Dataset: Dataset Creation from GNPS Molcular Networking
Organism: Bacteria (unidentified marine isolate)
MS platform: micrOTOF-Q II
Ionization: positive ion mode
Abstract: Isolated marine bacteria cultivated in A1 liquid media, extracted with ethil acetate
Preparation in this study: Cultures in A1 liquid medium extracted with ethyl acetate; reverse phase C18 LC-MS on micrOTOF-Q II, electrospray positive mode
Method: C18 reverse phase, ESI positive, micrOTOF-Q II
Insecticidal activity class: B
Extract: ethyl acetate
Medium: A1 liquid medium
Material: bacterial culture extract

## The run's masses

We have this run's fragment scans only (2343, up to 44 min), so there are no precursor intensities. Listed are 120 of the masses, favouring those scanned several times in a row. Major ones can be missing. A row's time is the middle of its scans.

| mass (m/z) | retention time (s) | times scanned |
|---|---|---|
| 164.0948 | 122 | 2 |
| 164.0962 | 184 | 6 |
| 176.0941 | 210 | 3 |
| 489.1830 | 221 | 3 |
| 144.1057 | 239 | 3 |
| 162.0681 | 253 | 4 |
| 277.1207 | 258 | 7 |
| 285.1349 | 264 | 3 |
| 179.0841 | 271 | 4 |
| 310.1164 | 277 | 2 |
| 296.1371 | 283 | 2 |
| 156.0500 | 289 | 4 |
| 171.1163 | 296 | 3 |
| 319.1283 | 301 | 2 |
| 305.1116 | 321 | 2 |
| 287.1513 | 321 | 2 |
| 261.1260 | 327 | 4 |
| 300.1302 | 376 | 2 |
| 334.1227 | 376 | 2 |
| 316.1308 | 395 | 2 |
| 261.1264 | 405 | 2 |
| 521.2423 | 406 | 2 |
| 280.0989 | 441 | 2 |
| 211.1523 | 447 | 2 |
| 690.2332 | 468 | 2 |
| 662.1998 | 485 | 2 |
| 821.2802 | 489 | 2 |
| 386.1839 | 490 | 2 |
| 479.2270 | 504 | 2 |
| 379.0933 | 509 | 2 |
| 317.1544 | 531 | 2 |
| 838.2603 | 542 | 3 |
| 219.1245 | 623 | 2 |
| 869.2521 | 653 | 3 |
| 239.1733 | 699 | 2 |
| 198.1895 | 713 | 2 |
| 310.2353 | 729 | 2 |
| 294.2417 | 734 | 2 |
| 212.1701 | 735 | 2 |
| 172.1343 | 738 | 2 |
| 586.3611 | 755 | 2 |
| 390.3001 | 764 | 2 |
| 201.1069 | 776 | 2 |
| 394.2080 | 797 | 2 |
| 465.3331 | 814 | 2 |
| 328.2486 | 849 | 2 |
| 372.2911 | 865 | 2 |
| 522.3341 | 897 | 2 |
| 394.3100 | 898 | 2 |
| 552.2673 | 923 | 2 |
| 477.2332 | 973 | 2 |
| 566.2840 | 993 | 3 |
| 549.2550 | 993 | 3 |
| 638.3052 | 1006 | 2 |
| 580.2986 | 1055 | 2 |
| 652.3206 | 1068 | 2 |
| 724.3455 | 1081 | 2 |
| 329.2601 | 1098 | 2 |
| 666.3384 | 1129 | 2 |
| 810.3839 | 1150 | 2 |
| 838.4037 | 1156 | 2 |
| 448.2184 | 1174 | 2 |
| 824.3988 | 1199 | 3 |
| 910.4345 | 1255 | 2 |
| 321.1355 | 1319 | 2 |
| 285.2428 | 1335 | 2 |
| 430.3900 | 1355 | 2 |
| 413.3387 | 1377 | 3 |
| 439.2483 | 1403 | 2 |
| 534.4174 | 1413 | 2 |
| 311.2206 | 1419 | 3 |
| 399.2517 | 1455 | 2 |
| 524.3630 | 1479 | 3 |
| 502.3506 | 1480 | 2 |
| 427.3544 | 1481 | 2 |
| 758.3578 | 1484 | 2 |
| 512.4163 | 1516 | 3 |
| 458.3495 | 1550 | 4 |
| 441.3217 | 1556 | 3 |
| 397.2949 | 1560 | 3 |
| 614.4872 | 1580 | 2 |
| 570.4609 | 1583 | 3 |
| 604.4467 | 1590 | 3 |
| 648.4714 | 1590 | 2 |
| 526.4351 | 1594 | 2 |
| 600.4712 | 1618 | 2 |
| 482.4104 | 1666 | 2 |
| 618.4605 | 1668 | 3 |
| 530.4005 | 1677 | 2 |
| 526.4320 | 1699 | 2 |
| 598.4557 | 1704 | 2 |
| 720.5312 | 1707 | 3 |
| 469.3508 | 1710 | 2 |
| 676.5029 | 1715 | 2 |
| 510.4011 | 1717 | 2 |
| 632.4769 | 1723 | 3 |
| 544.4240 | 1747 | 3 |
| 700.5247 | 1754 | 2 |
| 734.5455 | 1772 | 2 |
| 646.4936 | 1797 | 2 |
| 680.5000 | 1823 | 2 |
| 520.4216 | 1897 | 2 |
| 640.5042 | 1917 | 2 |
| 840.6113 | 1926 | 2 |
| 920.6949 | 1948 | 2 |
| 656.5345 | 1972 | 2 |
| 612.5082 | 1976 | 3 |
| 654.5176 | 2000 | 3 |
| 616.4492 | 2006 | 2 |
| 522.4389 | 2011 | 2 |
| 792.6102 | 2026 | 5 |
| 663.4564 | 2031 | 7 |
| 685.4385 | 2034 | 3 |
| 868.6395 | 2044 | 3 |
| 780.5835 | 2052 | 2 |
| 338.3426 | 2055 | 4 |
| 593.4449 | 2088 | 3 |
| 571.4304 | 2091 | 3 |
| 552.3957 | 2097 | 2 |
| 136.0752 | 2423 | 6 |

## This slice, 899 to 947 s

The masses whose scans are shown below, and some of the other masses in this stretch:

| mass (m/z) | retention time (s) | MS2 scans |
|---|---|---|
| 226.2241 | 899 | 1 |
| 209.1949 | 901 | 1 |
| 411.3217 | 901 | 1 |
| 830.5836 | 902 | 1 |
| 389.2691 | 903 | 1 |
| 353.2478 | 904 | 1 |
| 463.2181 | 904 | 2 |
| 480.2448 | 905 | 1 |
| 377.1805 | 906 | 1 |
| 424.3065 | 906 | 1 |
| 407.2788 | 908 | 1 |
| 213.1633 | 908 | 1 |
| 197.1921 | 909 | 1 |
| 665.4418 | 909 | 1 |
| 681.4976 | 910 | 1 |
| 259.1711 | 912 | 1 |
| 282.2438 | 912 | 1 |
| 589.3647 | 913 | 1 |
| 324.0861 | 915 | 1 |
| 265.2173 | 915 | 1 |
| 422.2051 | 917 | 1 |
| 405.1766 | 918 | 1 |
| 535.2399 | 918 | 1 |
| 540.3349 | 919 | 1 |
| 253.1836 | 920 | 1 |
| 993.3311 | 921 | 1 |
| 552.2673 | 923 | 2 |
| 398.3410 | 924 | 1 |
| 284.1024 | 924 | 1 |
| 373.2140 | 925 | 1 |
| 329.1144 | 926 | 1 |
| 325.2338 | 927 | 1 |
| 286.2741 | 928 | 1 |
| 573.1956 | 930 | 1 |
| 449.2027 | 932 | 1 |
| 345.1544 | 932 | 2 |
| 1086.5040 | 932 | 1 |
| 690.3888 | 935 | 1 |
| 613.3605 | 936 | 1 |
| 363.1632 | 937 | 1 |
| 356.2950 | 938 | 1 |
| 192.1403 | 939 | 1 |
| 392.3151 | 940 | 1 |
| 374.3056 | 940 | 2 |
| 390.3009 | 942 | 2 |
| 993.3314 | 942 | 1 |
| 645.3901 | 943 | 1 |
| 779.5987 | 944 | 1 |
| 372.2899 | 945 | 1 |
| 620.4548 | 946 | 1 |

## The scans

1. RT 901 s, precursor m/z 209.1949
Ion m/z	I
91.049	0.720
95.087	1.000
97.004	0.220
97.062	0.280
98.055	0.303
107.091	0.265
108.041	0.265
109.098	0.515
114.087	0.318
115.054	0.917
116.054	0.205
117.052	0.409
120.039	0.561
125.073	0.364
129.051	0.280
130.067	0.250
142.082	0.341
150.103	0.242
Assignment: No confident match or formula.

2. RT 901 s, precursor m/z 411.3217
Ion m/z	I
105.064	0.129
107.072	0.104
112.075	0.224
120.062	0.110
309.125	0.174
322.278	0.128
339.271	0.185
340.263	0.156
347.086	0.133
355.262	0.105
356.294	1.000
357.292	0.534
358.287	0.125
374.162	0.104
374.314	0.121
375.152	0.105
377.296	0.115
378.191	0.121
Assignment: Small ions: 105.064 C3H9N2O2+. Candidate ion formulas, none certain: C23H43N2O4+ 0.22.

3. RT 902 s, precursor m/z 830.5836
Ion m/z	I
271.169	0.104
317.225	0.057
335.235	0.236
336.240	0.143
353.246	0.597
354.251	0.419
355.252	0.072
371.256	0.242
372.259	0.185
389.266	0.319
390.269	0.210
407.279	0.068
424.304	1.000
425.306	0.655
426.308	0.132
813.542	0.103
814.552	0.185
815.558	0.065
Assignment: Tentatively 3-alpha-7-beta-12-keto, CC(CCC(=O)O)C1CCC2C3C(O)CC4CC(O)CCC4(C)C3CC(=O)C12C or a related isomer (C24H38O5, [2M+NH4]+). Another ion of the same compound would help confirm this.
Peak assignments: 813.542: C48H77O10+; 424.304: C24H42NO5+; 407.279: C24H39O5+; 389.266: C24H37O4+; 371.256: C24H35O3+; 354.251: C16H36NO7+; 353.246: C24H33O2+; 336.240: C16H34NO6+; 335.235: C24H31O+; 317.225: C24H29+; 271.169: C18H23O2+

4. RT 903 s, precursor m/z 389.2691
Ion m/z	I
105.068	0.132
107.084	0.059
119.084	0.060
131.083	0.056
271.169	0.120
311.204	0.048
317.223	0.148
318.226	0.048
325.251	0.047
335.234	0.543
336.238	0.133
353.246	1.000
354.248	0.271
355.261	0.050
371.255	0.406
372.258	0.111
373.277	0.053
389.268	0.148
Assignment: Elutes with scan 3, and together they fit one molecule, C24H38O5, as [2M+NH4]+ there and [M+H-H2O]+ here. The ion is then C24H37O4+.
Peak assignments: 389.268: precursor; 371.255: C24H35O3+; 353.246: C24H33O2+; 335.234: C24H31O+; 325.251: C23H33O+; 317.223: C24H29+; 271.169: C18H23O2+; 119.084: C9H11+; 107.084: C8H11+; 105.068: C8H9+

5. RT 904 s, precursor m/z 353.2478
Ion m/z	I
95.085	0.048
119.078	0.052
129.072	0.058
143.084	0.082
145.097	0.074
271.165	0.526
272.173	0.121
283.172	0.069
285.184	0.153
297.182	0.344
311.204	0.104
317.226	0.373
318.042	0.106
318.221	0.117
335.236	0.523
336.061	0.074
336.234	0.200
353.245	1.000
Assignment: Ion formula C24H33O2+; adduct and structure open. May be an in-source fragment.
Peak assignments: 353.245: precursor; 335.236: C24H31O+; 317.226: C24H29+; 297.182: C20H25O2+; 285.184: C19H25O2+; 271.165: C18H23O2+; 143.084: C11H11+; 95.085: C7H11+

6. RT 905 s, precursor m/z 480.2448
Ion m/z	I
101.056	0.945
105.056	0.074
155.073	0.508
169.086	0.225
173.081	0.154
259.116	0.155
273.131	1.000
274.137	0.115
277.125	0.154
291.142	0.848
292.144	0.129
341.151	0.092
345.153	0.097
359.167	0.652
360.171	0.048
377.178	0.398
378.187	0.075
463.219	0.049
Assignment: Tentative composition C21H38NO11+.
Peak assignments: 463.219: C21H35O11+; 378.187: C20H28NO6+; 377.178: C17H29O9+; 359.167: C17H27O8+; 345.153: C16H25O8+; 291.142: C13H23O7+; 277.125: C12H21O7+; 273.131: C13H21O6+; 259.116: C12H19O6+; 173.081: C8H13O4+; 169.086: C9H13O3+

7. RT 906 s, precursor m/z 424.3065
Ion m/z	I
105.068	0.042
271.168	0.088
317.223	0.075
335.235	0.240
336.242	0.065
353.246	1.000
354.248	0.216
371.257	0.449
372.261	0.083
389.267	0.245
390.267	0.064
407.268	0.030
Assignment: Appears at about the same time as scan 3, and the two masses fit one molecule, C24H38O5, as [2M+NH4]+ there and [M+NH4]+ here. Going by this scan only: [M+NH4]+ of C24H38O5; best candidate, uncertain: 7-Ketodeoxycholic acid, CC(CCC(=O)O)C1CCC2C3C(=O)CC4CC(O)CCC4(C)C3CC(O)C12C. Likely class: Steroids and steroid derivatives.
Candidates for C24H38O5 [M+NH4]+, with the chance of each: 7-Ketodeoxycholic acid, CC(CCC(=O)O)C1CCC2C3C(=O)CC4CC(O)CCC4(C)C3CC(O)C12C: 63%; other: 37%
Peak assignments: 389.267: C24H37O4+; 371.257: C24H35O3+; 353.246: C24H33O2+; 335.235: C24H31O+; 105.068: C8H9+

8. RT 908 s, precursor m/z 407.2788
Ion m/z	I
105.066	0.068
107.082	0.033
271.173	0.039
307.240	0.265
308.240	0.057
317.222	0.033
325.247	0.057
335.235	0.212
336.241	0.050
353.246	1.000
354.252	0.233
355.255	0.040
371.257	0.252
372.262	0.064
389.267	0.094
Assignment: Ion formula C24H39O5+; adduct and structure open. Likely class: Steroids and steroid derivatives.
Peak assignments: 389.267: C24H37O4+; 371.257: C24H35O3+; 353.246: C24H33O2+; 335.235: C24H31O+; 307.240: C23H31+

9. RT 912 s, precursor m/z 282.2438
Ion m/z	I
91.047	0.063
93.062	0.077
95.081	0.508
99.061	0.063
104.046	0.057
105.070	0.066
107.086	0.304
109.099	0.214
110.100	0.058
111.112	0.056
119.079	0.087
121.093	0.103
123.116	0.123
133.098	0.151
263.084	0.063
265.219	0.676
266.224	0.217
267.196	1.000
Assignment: Tentative composition C17H32NO2+. Some main peaks are unassigned, so the spectrum may be mixed.

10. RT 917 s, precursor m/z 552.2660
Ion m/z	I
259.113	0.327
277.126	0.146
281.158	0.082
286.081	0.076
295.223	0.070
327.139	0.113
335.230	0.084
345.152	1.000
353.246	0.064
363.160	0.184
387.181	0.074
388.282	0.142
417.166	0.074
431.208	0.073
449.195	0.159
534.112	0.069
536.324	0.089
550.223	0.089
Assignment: Candidate ion formulas, none certain: C24H42NO13+ 0.19.

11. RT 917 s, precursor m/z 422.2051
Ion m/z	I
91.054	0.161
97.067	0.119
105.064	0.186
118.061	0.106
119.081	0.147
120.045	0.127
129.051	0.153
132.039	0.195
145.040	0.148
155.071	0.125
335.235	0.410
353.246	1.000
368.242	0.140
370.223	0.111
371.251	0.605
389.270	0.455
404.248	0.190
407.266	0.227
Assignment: Small ions: 105.064 C3H9N2O2+.

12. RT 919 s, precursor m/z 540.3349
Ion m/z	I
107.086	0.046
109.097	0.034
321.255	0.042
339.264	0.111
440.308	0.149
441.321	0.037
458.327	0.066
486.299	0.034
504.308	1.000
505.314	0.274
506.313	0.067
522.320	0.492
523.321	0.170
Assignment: Neutral losses: H2O to 522.320, 2 H2O to 504.308. Candidate ion formulas, none certain: C32H46NO6+ 0.31.

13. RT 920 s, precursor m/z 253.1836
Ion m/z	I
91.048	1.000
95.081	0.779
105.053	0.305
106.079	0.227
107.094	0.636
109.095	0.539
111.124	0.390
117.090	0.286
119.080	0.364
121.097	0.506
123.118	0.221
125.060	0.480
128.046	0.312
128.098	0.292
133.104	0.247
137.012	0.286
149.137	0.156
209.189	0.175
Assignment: Small ions: 149.137 C5H17N4O+, 123.118 C9H15+.

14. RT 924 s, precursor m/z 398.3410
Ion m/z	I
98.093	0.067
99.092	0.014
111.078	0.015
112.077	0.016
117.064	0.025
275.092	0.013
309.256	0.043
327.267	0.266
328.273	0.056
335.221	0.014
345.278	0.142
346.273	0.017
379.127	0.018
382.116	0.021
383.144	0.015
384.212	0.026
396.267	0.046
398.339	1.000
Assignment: Small ions: 112.077 C6H10NO+, 99.092 C5H11N2+.

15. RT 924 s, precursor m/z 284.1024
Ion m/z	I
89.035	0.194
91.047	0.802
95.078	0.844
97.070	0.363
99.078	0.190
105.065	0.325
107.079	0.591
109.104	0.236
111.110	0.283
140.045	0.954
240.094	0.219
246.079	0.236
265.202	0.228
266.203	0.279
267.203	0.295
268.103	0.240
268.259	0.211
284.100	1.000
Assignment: No annotation.

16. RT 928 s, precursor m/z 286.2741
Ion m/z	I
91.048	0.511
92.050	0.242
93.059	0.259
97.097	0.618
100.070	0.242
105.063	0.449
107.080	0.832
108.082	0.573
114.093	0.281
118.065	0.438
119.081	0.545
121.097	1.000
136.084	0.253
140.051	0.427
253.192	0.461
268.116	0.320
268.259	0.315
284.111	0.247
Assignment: Tentative composition C17H36NO2+. Some main peaks are unassigned, so the spectrum may be mixed.

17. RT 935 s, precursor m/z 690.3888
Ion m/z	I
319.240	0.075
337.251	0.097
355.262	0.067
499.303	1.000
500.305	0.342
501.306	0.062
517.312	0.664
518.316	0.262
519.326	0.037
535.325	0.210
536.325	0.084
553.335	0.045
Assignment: Candidate ion formulas, none certain: C37H56NO11+ 0.08.

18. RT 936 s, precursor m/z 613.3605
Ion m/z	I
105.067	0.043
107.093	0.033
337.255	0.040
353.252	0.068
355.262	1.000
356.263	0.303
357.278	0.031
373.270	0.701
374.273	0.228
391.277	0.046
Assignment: Tentative composition C32H53O11+.
Peak assignments: 373.270: C24H37O3+; 355.262: C24H35O2+; 353.252: C17H37O7+

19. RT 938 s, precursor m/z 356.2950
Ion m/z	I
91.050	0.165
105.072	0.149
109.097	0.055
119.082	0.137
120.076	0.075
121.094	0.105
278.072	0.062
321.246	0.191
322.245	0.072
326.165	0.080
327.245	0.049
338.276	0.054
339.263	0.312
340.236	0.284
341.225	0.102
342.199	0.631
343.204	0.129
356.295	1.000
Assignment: Ion formula C24H38NO+; adduct and structure open. Another ion of the same compound would help confirm this. Some main peaks are unassigned, so the spectrum may be mixed.

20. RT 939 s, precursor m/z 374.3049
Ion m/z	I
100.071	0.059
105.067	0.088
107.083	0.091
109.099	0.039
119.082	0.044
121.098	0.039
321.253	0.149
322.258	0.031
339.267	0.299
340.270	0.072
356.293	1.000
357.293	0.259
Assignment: Ion formula C24H40NO2+; adduct and structure open. Likely class: Steroids and steroid derivatives.
Peak assignments: 356.293: C24H38NO+; 339.267: C24H35O+; 321.253: C24H33+

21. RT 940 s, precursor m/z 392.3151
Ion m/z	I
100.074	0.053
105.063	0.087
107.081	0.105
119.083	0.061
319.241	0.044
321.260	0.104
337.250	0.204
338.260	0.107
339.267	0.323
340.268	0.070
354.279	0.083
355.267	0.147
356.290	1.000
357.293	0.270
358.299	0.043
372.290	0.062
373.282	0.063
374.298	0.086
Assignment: Ion C24H42NO3+, likely [M+H]+ of C24H41NO3; structure open. Likely class: Steroids and steroid derivatives.
Candidates for C24H41NO3 [M+H]+, with the chance of each: CC(CCC(N)=O)C1CCC2C3CCC4CC(O)CCC4(C)C3CC(O)C12C: 12%; CC(CCC(N)=O)C1CCC2C3C(O)CC4CC(O)CCC4(C)C3CCC12C: 11%; CC(CCC(N)=O)C1CCC2C3CC(O)C4CC(O)CCC4(C)C3CCC12C (in silico): 4%; other: 73%
Peak assignments: 356.290: C24H38NO+; 339.267: C24H35O+; 321.260: C24H33+; 119.083: C9H11+; 100.074: C5H10NO+

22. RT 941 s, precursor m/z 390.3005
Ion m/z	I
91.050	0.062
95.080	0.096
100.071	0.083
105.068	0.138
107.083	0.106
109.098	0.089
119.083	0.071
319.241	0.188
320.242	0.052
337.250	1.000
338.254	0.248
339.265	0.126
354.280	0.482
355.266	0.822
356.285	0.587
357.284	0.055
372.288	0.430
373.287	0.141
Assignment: Neutral losses: H2O to 372.288, 2 H2O to 354.280.

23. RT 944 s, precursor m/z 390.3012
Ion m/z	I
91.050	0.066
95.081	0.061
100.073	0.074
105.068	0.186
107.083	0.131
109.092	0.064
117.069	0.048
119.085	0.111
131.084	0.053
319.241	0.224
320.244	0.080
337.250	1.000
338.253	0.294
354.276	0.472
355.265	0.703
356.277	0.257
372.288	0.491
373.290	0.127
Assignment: Neutral losses: H2O to 372.288, H2O + NH3 to 355.265, 2 H2O to 354.276. Candidate ion formulas, none certain: C24H40NO3+ 0.94. Assuming C24H40NO3+: peaks explained: 372.288 C24H38NO2+, 355.265 C24H35O2+, 354.276 C24H36NO+, 337.250 C24H33O+, 319.241 C24H31+, 131.084 C10H11+, 119.085 C9H11+, 117.069 C9H9+, 105.068 C8H9+.

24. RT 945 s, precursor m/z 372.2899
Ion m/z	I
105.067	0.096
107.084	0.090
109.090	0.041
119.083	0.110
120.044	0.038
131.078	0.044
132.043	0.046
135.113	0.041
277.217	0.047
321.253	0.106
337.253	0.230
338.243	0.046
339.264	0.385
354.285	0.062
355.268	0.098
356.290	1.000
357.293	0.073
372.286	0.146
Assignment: Neutral losses: H2O + NH3 to 337.253. Candidate ion formulas, none certain: C24H38NO2+ 0.68. If right, neutral C24H37NO2, [M+H]+. Assuming C24H38NO2+: fragments: 338.243 C23H32NO+, 337.253 C24H33O+, 277.217 C18H29O2+, 132.043 C8H6NO+, 107.084 C8H11+.

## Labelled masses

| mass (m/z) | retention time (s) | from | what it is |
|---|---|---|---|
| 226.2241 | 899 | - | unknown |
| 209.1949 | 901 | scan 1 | unknown |
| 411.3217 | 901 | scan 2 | unknown |
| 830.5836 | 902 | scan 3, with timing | tentatively 3-alpha-7-beta-12-keto or an isomer, C24H38O5 [2M+NH4]+, though it may just be [2M+NH4]+ of the molecule that gives 424.3065 (tentatively 7-Ketodeoxycholic acid) |
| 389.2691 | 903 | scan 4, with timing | probably [M+H-H2O]+ of the molecule that gives 424.3065 (tentatively 7-Ketodeoxycholic acid) |
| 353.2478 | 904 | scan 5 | C24H33O2+ |
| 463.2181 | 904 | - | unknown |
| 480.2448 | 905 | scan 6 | tentatively C21H38NO11+ |
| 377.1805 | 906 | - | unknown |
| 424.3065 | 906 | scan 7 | tentatively 7-Ketodeoxycholic acid, C24H38O5 [M+NH4]+ |
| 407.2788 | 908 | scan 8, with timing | probably [M+H]+ of the molecule that gives 424.3065 (tentatively 7-Ketodeoxycholic acid) |
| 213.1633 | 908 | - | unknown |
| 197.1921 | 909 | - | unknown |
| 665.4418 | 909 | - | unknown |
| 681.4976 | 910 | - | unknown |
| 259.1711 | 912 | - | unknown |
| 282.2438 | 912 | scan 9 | tentatively C17H32NO2+ (the spectrum may be mixed) |
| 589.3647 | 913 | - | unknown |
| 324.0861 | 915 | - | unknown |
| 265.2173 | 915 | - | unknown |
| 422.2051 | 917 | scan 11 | unknown |
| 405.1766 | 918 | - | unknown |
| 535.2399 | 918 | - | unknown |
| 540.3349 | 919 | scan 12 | unknown |
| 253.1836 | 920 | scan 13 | unknown |
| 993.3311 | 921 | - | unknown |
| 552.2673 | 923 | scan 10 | unknown |
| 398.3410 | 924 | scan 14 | unknown |
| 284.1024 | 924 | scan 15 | unknown |
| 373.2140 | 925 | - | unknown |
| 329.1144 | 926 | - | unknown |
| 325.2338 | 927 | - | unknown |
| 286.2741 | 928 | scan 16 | tentatively C17H36NO2+ (the spectrum may be mixed) |
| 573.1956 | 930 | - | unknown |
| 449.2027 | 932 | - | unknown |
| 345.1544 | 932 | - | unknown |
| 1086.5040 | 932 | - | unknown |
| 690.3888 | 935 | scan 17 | unknown |
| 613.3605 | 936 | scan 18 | tentatively C32H53O11+ |
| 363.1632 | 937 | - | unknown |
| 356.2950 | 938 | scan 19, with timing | probably [M+H-2H2O]+ of the molecule that gives 392.3151 (C24H41NO3) |
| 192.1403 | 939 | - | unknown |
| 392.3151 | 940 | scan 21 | probably C24H41NO3 [M+H]+ |
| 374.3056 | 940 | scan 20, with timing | probably [M+H-H2O]+ of the molecule that gives 392.3151 (C24H41NO3) |
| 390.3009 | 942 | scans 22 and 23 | unknown |
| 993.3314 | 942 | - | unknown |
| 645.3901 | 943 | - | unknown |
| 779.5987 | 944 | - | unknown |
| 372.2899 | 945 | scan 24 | unknown |
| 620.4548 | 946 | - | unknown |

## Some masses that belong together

- At 906 s, 3 masses probably come from one molecule, tentatively 7-Ketodeoxycholic acid (C24H38O5): 424.3065 [M+NH4]+, 407.2788 [M+H]+ and 389.2691 [M+H-H2O]+.
- At 940 s, 3 masses probably come from one molecule, C24H41NO3: 392.3151 [M+H]+, 374.3056 [M+H-H2O]+ and 356.2950 [M+H-2H2O]+.